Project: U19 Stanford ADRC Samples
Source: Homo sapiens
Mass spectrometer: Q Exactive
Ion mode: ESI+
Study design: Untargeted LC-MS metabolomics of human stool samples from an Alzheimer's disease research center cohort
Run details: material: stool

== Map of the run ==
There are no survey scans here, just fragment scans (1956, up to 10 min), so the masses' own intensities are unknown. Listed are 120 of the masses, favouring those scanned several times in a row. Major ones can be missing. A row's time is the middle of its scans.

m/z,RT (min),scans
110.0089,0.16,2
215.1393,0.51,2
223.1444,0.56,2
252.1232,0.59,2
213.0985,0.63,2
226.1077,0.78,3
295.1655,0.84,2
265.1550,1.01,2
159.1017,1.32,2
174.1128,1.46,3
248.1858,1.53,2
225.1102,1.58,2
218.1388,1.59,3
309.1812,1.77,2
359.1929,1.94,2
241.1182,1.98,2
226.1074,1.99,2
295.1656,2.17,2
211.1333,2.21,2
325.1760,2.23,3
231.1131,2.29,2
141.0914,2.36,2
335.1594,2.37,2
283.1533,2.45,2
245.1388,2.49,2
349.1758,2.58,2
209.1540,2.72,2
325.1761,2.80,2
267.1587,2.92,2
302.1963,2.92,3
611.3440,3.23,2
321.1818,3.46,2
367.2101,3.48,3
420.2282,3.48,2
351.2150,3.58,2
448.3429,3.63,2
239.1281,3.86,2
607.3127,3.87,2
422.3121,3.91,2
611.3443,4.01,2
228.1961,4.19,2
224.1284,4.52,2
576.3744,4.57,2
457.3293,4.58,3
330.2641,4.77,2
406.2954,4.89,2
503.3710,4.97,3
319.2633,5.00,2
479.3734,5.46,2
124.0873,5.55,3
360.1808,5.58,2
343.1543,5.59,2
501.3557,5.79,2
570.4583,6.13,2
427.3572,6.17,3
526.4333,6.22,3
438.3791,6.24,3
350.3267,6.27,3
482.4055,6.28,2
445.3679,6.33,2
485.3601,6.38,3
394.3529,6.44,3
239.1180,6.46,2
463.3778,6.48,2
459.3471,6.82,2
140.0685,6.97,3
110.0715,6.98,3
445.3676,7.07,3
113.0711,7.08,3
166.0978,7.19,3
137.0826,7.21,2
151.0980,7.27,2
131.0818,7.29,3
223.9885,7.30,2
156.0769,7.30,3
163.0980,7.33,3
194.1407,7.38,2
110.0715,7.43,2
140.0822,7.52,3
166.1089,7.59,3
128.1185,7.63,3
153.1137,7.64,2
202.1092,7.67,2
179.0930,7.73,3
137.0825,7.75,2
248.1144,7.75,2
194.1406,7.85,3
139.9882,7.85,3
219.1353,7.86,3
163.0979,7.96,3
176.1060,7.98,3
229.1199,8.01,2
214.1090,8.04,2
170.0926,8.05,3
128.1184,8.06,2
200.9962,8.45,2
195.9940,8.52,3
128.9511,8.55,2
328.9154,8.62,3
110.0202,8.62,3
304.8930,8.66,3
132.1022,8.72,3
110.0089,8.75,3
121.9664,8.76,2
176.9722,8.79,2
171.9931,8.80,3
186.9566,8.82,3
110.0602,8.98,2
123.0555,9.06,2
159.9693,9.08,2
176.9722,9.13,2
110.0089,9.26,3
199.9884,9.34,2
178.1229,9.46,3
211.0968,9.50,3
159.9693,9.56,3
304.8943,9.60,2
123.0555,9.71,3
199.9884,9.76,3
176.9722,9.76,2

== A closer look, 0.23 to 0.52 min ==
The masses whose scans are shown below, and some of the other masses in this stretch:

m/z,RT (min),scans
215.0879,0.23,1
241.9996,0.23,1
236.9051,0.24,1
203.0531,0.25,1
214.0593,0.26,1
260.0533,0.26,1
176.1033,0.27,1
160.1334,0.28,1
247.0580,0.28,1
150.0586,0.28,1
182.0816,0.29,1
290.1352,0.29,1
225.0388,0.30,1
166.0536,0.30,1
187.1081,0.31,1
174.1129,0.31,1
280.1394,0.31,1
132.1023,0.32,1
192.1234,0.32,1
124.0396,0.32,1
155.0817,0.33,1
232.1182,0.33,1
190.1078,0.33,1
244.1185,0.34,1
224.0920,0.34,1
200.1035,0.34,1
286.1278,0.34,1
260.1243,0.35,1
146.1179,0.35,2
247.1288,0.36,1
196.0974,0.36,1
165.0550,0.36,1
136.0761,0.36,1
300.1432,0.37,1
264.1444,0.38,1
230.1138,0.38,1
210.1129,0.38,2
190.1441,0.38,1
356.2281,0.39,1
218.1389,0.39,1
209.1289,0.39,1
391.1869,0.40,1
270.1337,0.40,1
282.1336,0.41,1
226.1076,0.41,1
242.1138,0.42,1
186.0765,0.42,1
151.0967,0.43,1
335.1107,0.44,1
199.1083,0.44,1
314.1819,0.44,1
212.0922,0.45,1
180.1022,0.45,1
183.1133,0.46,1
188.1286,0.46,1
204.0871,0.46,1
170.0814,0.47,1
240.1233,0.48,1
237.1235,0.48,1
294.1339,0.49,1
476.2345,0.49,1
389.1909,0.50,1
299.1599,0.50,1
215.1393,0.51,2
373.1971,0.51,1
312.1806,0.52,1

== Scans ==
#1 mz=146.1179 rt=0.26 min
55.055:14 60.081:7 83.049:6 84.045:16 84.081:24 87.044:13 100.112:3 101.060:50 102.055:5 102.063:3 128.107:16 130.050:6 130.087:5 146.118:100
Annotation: Composition C7H16NO2+; not identified further.
Peak formulas, by exact mass:
146.118 C7H16NO2+ (precursor)
130.087 C6H12NO2+ loss of CH4
128.107 C7H14NO+ loss of H2O
102.055 C4H8NO2+ loss of C3H8
101.060 C5H9O2+ loss of C2H7N
100.112 C6H14N+ loss of CH2O2
87.044 C4H7O2+ loss of C3H9N
84.081 C5H10N+ loss of C2H6O2
84.045 C4H6NO+
83.049 C5H7O+
60.081 C3H10N+ loss of C4H6O2
55.055 C4H7+ loss of C3H9NO2

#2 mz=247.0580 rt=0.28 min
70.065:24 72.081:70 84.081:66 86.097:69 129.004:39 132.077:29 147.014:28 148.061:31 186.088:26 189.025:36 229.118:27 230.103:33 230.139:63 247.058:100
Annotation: Small ions: 148.061 C5H10NO4+, 86.097 C5H12N+, 84.081 C5H10N+, 72.081 C4H10N+, 70.065 C4H8N+. Commonly read as 86.097 (leucine or isoleucine immonium), 84.081 (lysine or pipecolate immonium), 70.065 (proline immonium), though other structures fit.

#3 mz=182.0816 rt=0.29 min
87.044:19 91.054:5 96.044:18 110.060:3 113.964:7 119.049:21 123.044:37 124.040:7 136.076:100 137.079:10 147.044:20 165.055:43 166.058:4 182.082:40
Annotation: Level 3: C9H11NO3 | [M+H]+ | Tyrosine or isomer | NC(Cc1ccc(O)cc1)C(=O)O.
Peak formulas, by exact mass:
182.082 C9H12NO3+ (precursor)
165.055 C9H9O3+ loss of NH3
147.044 C9H7O2+ loss of H2O + NH3
136.076 C8H10NO+ loss of CH2O2
123.044 C7H7O2+ loss of C2H5NO
119.049 C8H7O+ loss of CH5NO2
91.054 C7H7+ loss of C2H5NO3

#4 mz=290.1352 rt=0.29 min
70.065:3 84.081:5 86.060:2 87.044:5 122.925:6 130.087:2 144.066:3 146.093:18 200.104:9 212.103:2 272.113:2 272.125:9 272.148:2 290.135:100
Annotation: Composition C11H20N3O6+; not identified further.
Peak formulas, by exact mass:
290.135 C11H20N3O6+ (precursor)
272.125 C11H18N3O5+ loss of H2O
212.103 C9H14N3O3+ loss of C2H6O3
200.104 C8H14N3O3+ loss of C3H6O3
146.093 C5H12N3O2+
144.066 C6H10NO3+
130.087 C6H12NO2+
87.044 C4H7O2+
86.060 C4H8NO+
84.081 C5H10N+
70.065 C4H8N+

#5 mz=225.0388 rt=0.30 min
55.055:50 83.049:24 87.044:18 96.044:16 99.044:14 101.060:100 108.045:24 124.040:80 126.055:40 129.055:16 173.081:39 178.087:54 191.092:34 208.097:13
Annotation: Small ions: 129.055 C6H9O3+, 101.060 C5H9O2+, 99.044 C5H7O2+, 87.044 C4H7O2+, 83.049 C5H7O+, 55.055 C4H7+.

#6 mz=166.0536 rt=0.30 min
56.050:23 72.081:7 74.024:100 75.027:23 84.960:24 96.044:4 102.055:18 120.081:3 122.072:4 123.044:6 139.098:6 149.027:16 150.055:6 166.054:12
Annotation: [M+H]+ of C5H11NO3S. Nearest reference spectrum Methionine sulfoxide, CS(=O)CCC(N)C(=O)O; the fit is partial, so an isomer is as likely. Class: Organic acids and derivatives / Carboxylic acids and derivatives.
Peak formulas, by exact mass:
166.054 C5H12NO3S+ (precursor)
149.027 C5H9O3S+ loss of NH3
102.055 C4H8NO2+ loss of CH4OS
74.024 C2H4NO2+ loss of C3H8OS
56.050 C3H6N+

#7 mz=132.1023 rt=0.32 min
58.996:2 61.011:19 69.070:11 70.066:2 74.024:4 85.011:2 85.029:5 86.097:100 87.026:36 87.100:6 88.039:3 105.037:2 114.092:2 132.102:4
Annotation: Composition C6H14NO2+; not identified further. May be an in-source fragment.
Peak formulas, by exact mass:
132.102 C6H14NO2+ (precursor)
86.097 C5H12N+ loss of CH2O2
69.070 C5H9+ loss of CH5NO2

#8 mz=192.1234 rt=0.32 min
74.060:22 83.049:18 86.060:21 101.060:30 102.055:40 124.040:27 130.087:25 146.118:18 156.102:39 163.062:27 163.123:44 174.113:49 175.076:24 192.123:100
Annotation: Composition C8H18NO4+; not identified further.
Peak formulas, by exact mass:
192.123 C8H18NO4+ (precursor)
174.113 C8H16NO3+ loss of H2O
156.102 C8H14NO2+ loss of 2 H2O
146.118 C7H16NO2+ loss of CH2O2
130.087 C6H12NO2+ loss of C2H6O2
102.055 C4H8NO2+ loss of C4H10O2
101.060 C5H9O2+ loss of C3H9NO2
86.060 C4H8NO+
83.049 C5H7O+
74.060 C3H8NO+

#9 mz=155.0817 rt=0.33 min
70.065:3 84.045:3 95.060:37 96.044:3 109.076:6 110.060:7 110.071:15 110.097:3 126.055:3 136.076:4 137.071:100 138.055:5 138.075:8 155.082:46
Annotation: C7H11N2O2+; most likely C7H10N2O2 as [M+H]+. No structure assigned.
Peak formulas, by exact mass:
155.082 C7H11N2O2+ (precursor)
138.055 C7H8NO2+ loss of NH3
137.071 C7H9N2O+ loss of H2O
110.060 C6H8NO+ loss of CH3NO
109.076 C6H9N2+ loss of CH2O2
95.060 C5H7N2+ loss of C2H4O2
Possible structures for C7H10N2O2 [M+H]+ (probability):
13% 3-(1-methylimidazol-4-yl)propanoic acid, Cn1cnc(CCC(=O)O)c1
87% none of these

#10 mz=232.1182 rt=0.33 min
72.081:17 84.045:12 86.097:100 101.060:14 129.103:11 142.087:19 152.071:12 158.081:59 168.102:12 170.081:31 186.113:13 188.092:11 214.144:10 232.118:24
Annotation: C10H18NO5+; most likely C10H17NO5 as [M+H]+. No structure assigned. Class: Carboxylic acids and derivatives.
Peak formulas, by exact mass:
232.118 C10H18NO5+ (precursor)
188.092 C8H14NO4+ loss of C2H4O
186.113 C9H16NO3+ loss of CH2O2
170.081 C8H12NO3+ loss of C2H6O2
168.102 C9H14NO2+ loss of CH2O2 + H2O
158.081 C7H12NO3+ loss of C3H6O2
152.071 C8H10NO2+
142.087 C7H12NO2+ loss of C3H6O3
101.060 C5H9O2+
86.097 C5H12N+
84.045 C4H6NO+
72.081 C4H10N+

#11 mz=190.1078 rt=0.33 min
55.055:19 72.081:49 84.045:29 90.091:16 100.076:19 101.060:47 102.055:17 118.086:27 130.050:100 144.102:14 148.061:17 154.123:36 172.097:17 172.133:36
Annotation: Composition C8H16NO4+; not identified further.
Peak formulas, by exact mass:
172.097 C8H14NO3+ loss of H2O
148.061 C5H10NO4+ loss of C3H6
144.102 C7H14NO2+ loss of CH2O2
130.050 C5H8NO3+ loss of C3H8O
118.086 C5H12NO2+ loss of C3H4O2
102.055 C4H8NO2+ loss of C4H8O2
101.060 C5H9O2+ loss of C3H7NO2
100.076 C5H10NO+ loss of C3H6O3
90.091 C4H12NO+
84.045 C4H6NO+
72.081 C4H10N+
55.055 C4H7+

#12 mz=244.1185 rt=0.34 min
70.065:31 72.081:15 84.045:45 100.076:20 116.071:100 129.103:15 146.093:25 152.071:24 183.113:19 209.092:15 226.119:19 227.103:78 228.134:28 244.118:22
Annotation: Tentative composition C11H18NO5+. Class: Carboxylic acids and derivatives.
Peak formulas, by exact mass:
244.118 C11H18NO5+ (precursor)
152.071 C8H10NO2+ loss of C3H8O3
116.071 C5H10NO2+
100.076 C5H10NO+
84.045 C4H6NO+
72.081 C4H10N+
70.065 C4H8N+

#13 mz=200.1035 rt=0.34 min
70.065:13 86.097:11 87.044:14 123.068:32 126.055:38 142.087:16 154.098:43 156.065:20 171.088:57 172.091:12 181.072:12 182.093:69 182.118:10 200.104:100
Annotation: Composition C8H14N3O3+; not identified further.
Peak formulas, by exact mass:
200.104 C8H14N3O3+ (precursor)
182.093 C8H12N3O2+ loss of H2O
154.098 C7H12N3O+ loss of CH2O2
142.087 C7H12NO2+ loss of CH2N2O
126.055 C6H8NO2+ loss of C2H6N2O
123.068 C7H9NO+•
87.044 C4H7O2+
86.097 C5H12N+
70.065 C4H8N+

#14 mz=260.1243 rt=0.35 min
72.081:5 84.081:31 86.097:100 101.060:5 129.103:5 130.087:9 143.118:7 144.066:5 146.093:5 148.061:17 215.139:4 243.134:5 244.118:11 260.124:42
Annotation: C10H18N3O5+; most likely C10H17N3O5 as [M+H]+. No structure assigned.
Peak formulas, by exact mass:
260.124 C10H18N3O5+ (precursor)
148.061 C5H10NO4+
146.093 C5H12N3O2+
144.066 C6H10NO3+
143.118 C7H15N2O+
130.087 C6H12NO2+
129.103 C6H13N2O+
101.060 C5H9O2+
86.097 C5H12N+
84.081 C5H10N+
72.081 C4H10N+

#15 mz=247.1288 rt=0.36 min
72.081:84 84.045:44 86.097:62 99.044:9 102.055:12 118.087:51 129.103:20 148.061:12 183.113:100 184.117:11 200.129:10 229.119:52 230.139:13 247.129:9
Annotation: C10H19N2O5+; most likely C10H18N2O5 as [M+H]+. No structure assigned. Class: Carboxylic acids and derivatives.
Peak formulas, by exact mass:
247.129 C10H19N2O5+ (precursor)
229.119 C10H17N2O4+ loss of H2O
183.113 C9H15N2O2+ loss of CH2O2 + H2O
148.061 C5H10NO4+ loss of C5H9NO
129.103 C6H13N2O+
118.087 C5H12NO2+
102.055 C4H8NO2+
99.044 C5H7O2+
86.097 C5H12N+
84.045 C4H6NO+
72.081 C4H10N+
Possible structures for C10H18N2O5 [M+H]+ (probability):
49% H-glu-val-oh, CC(C)C(NC(=O)C(N)CCC(=O)O)C(=O)O
9% gamma-glutamylvaline, CC(C)C(NC(=O)CCC(N)C(=O)O)C(=O)O
42% none of these

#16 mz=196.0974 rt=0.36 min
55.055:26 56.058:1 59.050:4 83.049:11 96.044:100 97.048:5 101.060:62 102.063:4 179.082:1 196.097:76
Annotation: Comes out with scan 10, and together they fit one molecule, C10H17NO5, as [M+H]+ there and [M+H-2H2O]+ here. The ion is then C10H14NO3+.
Peak formulas, by exact mass:
196.097 C10H14NO3+ (precursor)
101.060 C5H9O2+ loss of C5H5NO
96.044 C5H6NO+
83.049 C5H7O+
59.050 C3H7O+
55.055 C4H7+
Possible structures for C10H13NO3 [M+H]+ (probability):
14% 5-(4-oxo-1-pyridinyl)pentanoic acid, O=C(O)CCCCn1ccc(=O)cc1
3% O=C([O-])CCCC[n+]1cccc(O)c1 (in silico)
83% none of these

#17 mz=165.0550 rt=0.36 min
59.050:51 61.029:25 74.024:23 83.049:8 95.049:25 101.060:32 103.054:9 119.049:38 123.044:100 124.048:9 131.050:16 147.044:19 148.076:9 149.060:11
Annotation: Appears at about the same time as scan 3, and together they fit one molecule, C9H11NO3, as [M+H]+ there and [M+H-NH3]+ here. So this ion is probably C9H9O3+.
Peak formulas, by exact mass:
147.044 C9H7O2+ loss of H2O
123.044 C7H7O2+ loss of C2H2O
119.049 C8H7O+ loss of CH2O2
103.054 C8H7+ loss of CH2O3
95.049 C6H7O+ loss of C3H2O2
83.049 C5H7O+ loss of C4H2O2
61.029 C2H5O2+

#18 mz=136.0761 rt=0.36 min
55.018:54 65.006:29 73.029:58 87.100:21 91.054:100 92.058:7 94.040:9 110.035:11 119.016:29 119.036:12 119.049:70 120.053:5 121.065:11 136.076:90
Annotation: Composition C8H10NO+; not identified further.
Peak formulas, by exact mass:
136.076 C8H10NO+ (precursor)
119.049 C8H7O+ loss of NH3
91.054 C7H7+ loss of CH3NO
55.018 C3H3O+ loss of C5H7N

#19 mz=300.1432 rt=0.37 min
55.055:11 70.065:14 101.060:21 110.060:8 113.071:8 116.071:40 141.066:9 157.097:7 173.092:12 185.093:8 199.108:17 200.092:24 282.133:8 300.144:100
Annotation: Tentative composition C14H22NO6+. A better scan would help confirm this.
Peak formulas, by exact mass:
300.144 C14H22NO6+ (precursor)
282.133 C14H20NO5+ loss of H2O
200.092 C9H14NO4+
116.071 C5H10NO2+
110.060 C6H8NO+
101.060 C5H9O2+
70.065 C4H8N+
55.055 C4H7+

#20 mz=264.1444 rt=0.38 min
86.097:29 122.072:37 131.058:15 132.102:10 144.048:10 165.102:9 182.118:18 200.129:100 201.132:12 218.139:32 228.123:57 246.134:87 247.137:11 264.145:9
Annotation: C11H22NO6+; most likely C11H21NO6 as [M+H]+. No structure assigned. Class: Carboxylic acids and derivatives.
Peak formulas, by exact mass:
264.145 C11H22NO6+ (precursor)
246.134 C11H20NO5+ loss of H2O
228.123 C11H18NO4+ loss of 2 H2O
218.139 C10H20NO4+ loss of CH2O2
200.129 C10H18NO3+ loss of CH2O2 + H2O
182.118 C10H16NO2+
132.102 C6H14NO2+
86.097 C5H12N+
Possible structures for C11H21NO6 [M+H]+ (probability):
19% CC(C)CC(NCC(=O)C(O)C(O)CO)C(=O)O
6% CC(C)CC(NCC1(O)OCC(O)C1O)C(=O)O (in silico)
75% none of these

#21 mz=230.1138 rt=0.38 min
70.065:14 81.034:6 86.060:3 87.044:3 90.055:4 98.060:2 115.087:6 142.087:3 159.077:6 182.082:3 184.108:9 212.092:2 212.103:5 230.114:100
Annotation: C9H16N3O4+; most likely C9H15N3O4 as [M+H]+. No structure assigned.
Peak formulas, by exact mass:
230.114 C9H16N3O4+ (precursor)
212.103 C9H14N3O3+ loss of H2O
184.108 C8H14N3O2+ loss of CH2O2
159.077 C6H11N2O3+ loss of C3H5NO
142.087 C7H12NO2+ loss of C2H4N2O2
115.087 C5H11N2O+
98.060 C5H8NO+
90.055 C3H8NO2+
87.044 C4H7O2+
86.060 C4H8NO+
81.034 C5H5O+
70.065 C4H8N+

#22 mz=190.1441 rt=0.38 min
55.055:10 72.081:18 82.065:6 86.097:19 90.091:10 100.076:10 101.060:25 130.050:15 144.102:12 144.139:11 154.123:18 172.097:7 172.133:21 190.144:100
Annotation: C9H20NO3+; most likely C9H19NO3 as [M+H]+. No structure assigned.
Peak formulas, by exact mass:
190.144 C9H20NO3+ (precursor)
172.133 C9H18NO2+ loss of H2O
154.123 C9H16NO+ loss of 2 H2O
144.139 C8H18NO+ loss of CH2O2
144.102 C7H14NO2+ loss of C2H6O
101.060 C5H9O2+ loss of C4H11NO
100.076 C5H10NO+ loss of C4H10O2
90.091 C4H12NO+
86.097 C5H12N+
82.065 C5H8N+
72.081 C4H10N+
55.055 C4H7+
Possible structures for C9H19NO3 [M+H]+ (probability):
8% CC(O)C(C)NCCCCC(=O)O (in silico)
7% 5-(4-hydroxybutylamino)pentanoic acid, O=C(O)CCCCNCCCCO
85% none of these

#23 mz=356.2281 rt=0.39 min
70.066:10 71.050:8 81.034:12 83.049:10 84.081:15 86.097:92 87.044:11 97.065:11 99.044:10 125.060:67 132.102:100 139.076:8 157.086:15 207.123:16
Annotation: Formula candidates: C15H34NO8+ 0.82. Assuming C15H34NO8+: fragments: 207.123 C9H19O5+, 157.086 C8H13O3+, 139.076 C8H11O2+, 125.060 C7H9O2+, 99.044 C5H7O2+, 97.065 C6H9O+, 87.044 C4H7O2+, 83.049 C5H7O+, 81.034 C5H5O+, 71.050 C4H7O+.

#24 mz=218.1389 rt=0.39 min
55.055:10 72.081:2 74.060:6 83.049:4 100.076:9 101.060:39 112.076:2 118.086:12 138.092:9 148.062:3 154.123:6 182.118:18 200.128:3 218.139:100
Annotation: Composition C10H20NO4+; not identified further.
Peak formulas, by exact mass:
218.139 C10H20NO4+ (precursor)
200.128 C10H18NO3+ loss of H2O
182.118 C10H16NO2+ loss of 2 H2O
154.123 C9H16NO+ loss of CH2O2 + H2O
138.092 C8H12NO+
118.086 C5H12NO2+
112.076 C6H10NO+
101.060 C5H9O2+
100.076 C5H10NO+
83.049 C5H7O+
74.060 C3H8NO+
72.081 C4H10N+
55.055 C4H7+

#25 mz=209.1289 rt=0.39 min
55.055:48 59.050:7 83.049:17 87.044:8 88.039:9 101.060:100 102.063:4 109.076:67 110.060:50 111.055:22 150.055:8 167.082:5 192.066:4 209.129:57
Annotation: Tentative composition C11H17N2O2+.
Peak formulas, by exact mass:
209.129 C11H17N2O2+ (precursor)
167.082 C8H11N2O2+ loss of C3H6
150.055 C8H8NO2+ loss of C3H9N
111.055 C5H7N2O+ loss of C6H10O
110.060 C6H8NO+ loss of C5H9NO
109.076 C6H9N2+
101.060 C5H9O2+
88.039 C3H6NO2+
87.044 C4H7O2+
83.049 C5H7O+
59.050 C3H7O+
55.055 C4H7+

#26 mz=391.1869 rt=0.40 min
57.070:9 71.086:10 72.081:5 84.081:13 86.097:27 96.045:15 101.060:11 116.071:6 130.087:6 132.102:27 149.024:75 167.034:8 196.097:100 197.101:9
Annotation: Tentative composition C20H27N2O6+.
Peak formulas, by exact mass:
196.097 C10H14NO3+
167.034 C8H7O4+
149.024 C8H5O3+
132.102 C6H14NO2+
130.087 C6H12NO2+
116.071 C5H10NO2+
101.060 C5H9O2+
96.045 C5H6NO+
86.097 C5H12N+
84.081 C5H10N+
72.081 C4H10N+
71.086 C5H11+
57.070 C4H9+

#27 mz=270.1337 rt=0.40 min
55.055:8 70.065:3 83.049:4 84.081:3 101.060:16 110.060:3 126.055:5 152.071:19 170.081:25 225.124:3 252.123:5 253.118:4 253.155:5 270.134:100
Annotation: Composition C13H20NO5+; not identified further. Another ion of the same compound would help confirm this.
Peak formulas, by exact mass:
270.134 C13H20NO5+ (precursor)
252.123 C13H18NO4+ loss of H2O
170.081 C8H12NO3+
152.071 C8H10NO2+
126.055 C6H8NO2+
110.060 C6H8NO+
101.060 C5H9O2+
84.081 C5H10N+
83.049 C5H7O+
70.065 C4H8N+
55.055 C4H7+

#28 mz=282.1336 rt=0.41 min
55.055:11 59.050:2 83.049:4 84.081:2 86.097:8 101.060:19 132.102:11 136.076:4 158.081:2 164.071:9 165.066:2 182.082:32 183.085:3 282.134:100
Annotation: Tentative composition C14H20NO5+. A better scan would help confirm this.
Peak formulas, by exact mass:
282.134 C14H20NO5+ (precursor)
182.082 C9H12NO3+
164.071 C9H10NO2+
158.081 C7H12NO3+
136.076 C8H10NO+
132.102 C6H14NO2+
101.060 C5H9O2+
86.097 C5H12N+
84.081 C5H10N+
83.049 C5H7O+
59.050 C3H7O+
55.055 C4H7+

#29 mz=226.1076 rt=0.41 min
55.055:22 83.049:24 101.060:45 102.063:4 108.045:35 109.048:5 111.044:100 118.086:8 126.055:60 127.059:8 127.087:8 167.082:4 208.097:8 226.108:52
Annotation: C11H16NO4+; most likely C11H15NO4 as [M+H]+. No structure assigned.
Peak formulas, by exact mass:
226.108 C11H16NO4+ (precursor)
208.097 C11H14NO3+ loss of H2O
126.055 C6H8NO2+
118.086 C5H12NO2+
111.044 C6H7O2+
108.045 C6H6NO+
101.060 C5H9O2+
83.049 C5H7O+
55.055 C4H7+

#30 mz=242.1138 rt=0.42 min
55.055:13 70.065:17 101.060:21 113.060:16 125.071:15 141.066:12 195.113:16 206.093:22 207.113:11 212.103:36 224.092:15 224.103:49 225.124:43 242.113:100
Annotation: C10H16N3O4+; most likely C10H15N3O4 as [M+H]+. No structure assigned.
Peak formulas, by exact mass:
242.113 C10H16N3O4+ (precursor)
224.103 C10H14N3O3+ loss of H2O
212.103 C9H14N3O3+ loss of CH2O
206.093 C10H12N3O2+ loss of 2 H2O
141.066 C6H9N2O2+
125.071 C6H9N2O+
113.060 C6H9O2+
101.060 C5H9O2+
70.065 C4H8N+
55.055 C4H7+

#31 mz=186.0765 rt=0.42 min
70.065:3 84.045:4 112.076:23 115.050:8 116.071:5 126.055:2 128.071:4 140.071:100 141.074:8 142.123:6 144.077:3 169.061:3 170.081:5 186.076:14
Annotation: Composition C8H12NO4+; not identified further.
Peak formulas, by exact mass:
186.076 C8H12NO4+ (precursor)
140.071 C7H10NO2+ loss of CH2O2
128.071 C6H10NO2+ loss of C2H2O2
116.071 C5H10NO2+ loss of C3H2O2
112.076 C6H10NO+ loss of C2H2O3
84.045 C4H6NO+

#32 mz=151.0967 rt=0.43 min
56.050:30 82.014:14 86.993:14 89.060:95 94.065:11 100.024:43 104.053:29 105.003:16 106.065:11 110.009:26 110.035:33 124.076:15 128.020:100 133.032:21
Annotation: Composition C6H15O4+; not identified further. A better scan would help confirm this. Some main peaks are unassigned, so the spectrum may be mixed.

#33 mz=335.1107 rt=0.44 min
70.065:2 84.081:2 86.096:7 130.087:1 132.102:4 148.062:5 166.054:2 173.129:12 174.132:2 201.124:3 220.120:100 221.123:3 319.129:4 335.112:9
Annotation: Tentative composition C12H24KO8+. Another ion of the same compound would help confirm this. Some main peaks are unassigned, so the spectrum may be mixed.

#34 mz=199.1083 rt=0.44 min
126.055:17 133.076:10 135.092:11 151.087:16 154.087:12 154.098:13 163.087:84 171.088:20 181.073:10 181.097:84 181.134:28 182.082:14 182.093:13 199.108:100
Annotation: C9H15N2O3+; most likely C9H14N2O3 as [M+H]+. No structure assigned.
Peak formulas, by exact mass:
199.108 C9H15N2O3+ (precursor)
182.082 C9H12NO3+ loss of NH3
181.097 C9H13N2O2+ loss of H2O
163.087 C9H11N2O+ loss of 2 H2O
154.087 C8H12NO2+ loss of CH3NO
151.087 C8H11N2O+ loss of CH4O2
135.092 C8H11N2+ loss of CH2O2 + H2O
133.076 C8H9N2+
126.055 C6H8NO2+ loss of C3H7NO
Possible structures for C9H14N2O3 [M+H]+ (probability):
8% 2-Methyl-3-(2',3',4'-trihydroxybutyl)pyrazine, Cc1nccnc1CC(O)C(O)CO
4% 4-(6-methylpyrazin-2-yl)butane-1,2,3-triol, Cc1cncc(CC(O)C(O)CO)n1
88% none of these

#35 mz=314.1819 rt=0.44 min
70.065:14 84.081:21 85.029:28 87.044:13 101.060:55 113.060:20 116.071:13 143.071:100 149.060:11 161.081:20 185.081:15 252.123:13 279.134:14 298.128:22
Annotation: Tentative composition C12H28NO8+.
Peak formulas, by exact mass:
185.081 C9H13O4+
161.081 C7H13O4+
149.060 C9H9O2+
143.071 C7H11O3+
113.060 C6H9O2+
101.060 C5H9O2+
87.044 C4H7O2+
85.029 C4H5O2+

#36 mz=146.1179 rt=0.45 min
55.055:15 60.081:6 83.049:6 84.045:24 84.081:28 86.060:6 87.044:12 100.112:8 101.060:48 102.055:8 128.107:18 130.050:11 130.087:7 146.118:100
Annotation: Composition C7H16NO2+; not identified further.
Peak formulas, by exact mass:
146.118 C7H16NO2+ (precursor)
130.087 C6H12NO2+ loss of CH4
128.107 C7H14NO+ loss of H2O
102.055 C4H8NO2+ loss of C3H8
101.060 C5H9O2+ loss of C2H7N
100.112 C6H14N+ loss of CH2O2
87.044 C4H7O2+ loss of C3H9N
86.060 C4H8NO+ loss of C3H8O
84.081 C5H10N+ loss of C2H6O2
84.045 C4H6NO+
83.049 C5H7O+
60.081 C3H10N+ loss of C4H6O2
55.055 C4H7+ loss of C3H9NO2

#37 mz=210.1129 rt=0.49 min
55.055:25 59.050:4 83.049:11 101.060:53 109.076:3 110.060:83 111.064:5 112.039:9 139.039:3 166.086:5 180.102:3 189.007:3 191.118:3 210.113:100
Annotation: Composition C11H16NO3+; not identified further.
Peak formulas, by exact mass:
210.113 C11H16NO3+ (precursor)
166.086 C9H12NO2+ loss of C2H4O
112.039 C5H6NO2+ loss of C6H10O
110.060 C6H8NO+
101.060 C5H9O2+
83.049 C5H7O+
59.050 C3H7O+
55.055 C4H7+
Possible structures for C11H15NO3 [M+H]+ (probability):
6% 5-(4-methyl-2-oxo-1-pyridinyl)pentanoic acid, Cc1ccn(CCCCC(=O)O)c(=O)c1
4% 5-(3-methyl-2-oxo-1-pyridinyl)pentanoic acid, Cc1cccn(CCCCC(=O)O)c1=O
90% none of these

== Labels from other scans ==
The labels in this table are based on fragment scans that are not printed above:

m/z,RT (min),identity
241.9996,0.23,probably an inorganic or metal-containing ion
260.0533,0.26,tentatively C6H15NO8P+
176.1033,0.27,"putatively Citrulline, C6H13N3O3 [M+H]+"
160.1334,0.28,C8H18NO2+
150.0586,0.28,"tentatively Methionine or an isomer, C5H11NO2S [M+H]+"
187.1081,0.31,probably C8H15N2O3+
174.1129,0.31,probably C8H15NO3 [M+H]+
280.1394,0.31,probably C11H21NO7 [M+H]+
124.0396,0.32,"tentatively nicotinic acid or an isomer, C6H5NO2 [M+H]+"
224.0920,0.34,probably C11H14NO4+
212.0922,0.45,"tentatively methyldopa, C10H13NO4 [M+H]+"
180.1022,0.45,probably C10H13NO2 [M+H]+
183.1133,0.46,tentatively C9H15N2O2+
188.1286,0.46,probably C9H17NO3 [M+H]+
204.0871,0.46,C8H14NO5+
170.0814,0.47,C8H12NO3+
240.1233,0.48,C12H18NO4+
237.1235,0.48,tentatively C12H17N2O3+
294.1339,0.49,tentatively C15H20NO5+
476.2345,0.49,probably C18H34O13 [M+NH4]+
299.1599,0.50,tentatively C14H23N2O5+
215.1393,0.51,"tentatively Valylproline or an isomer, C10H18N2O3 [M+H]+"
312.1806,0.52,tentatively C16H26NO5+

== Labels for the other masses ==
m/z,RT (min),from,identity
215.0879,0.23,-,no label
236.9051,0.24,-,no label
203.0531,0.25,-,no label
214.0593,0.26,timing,probably [M+K]+ of the molecule that gives 176.1033 (putatively Citrulline)
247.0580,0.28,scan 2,no label
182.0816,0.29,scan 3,"tentatively Tyrosine or an isomer, C9H11NO3 [M+H]+"
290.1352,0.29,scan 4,C11H20N3O6+
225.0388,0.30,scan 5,no label
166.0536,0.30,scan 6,"tentatively Methionine sulfoxide or an isomer, C5H11NO3S [M+H]+"
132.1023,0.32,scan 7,C6H14NO2+
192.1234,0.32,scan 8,C8H18NO4+
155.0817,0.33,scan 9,probably C7H10N2O2 [M+H]+
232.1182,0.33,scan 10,probably C10H17NO5 [M+H]+
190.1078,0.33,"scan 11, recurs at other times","C8H16NO4+ (perhaps background, or a peak's tail)"
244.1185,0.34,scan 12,tentatively C11H18NO5+
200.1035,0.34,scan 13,C8H14N3O3+
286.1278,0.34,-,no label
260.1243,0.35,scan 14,probably C10H17N3O5 [M+H]+
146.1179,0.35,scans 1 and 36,C7H16NO2+
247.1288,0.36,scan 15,probably C10H18N2O5 [M+H]+
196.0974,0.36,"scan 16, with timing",probably [M+H-2H2O]+ of the molecule that gives 232.1182 (C10H17NO5)
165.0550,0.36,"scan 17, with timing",probably [M+H-NH3]+ of the molecule that gives 182.0816 (tentatively Tyrosine or an isomer)
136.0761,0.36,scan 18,C8H10NO+
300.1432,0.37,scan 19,tentatively C14H22NO6+
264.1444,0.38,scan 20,probably C11H21NO6 [M+H]+
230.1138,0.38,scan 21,probably C9H15N3O4 [M+H]+
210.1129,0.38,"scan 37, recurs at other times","C11H16NO3+ (perhaps background, or a peak's tail)"
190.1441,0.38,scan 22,probably C9H19NO3 [M+H]+
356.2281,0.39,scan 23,no label
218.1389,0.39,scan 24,C10H20NO4+
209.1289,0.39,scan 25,tentatively C11H17N2O2+
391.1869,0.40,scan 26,tentatively C20H27N2O6+
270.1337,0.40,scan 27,probably C13H20NO5+
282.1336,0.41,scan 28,tentatively C14H20NO5+
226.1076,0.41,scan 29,probably C11H15NO4 [M+H]+
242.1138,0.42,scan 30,probably C10H15N3O4 [M+H]+
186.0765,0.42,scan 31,C8H12NO4+
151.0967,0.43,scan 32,probably C6H15O4+ (the spectrum may be mixed)
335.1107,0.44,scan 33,tentatively C12H24KO8+ (the spectrum may be mixed)
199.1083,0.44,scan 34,probably C9H14N2O3 [M+H]+
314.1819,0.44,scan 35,tentatively C12H28NO8+
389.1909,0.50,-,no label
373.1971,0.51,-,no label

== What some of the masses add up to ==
- At 0.27 min, 2 masses probably come from one molecule, putatively Citrulline (C6H13N3O3): 176.1033 [M+H]+ and 214.0593 [M+K]+.
- At 0.29 min, 2 masses probably come from one molecule, tentatively Tyrosine or an isomer (C9H11NO3): 182.0816 [M+H]+ and 165.0550 [M+H-NH3]+.
- At 0.33 min, 2 masses probably come from one molecule, C10H17NO5: 232.1182 [M+H]+ and 196.0974 [M+H-2H2O]+.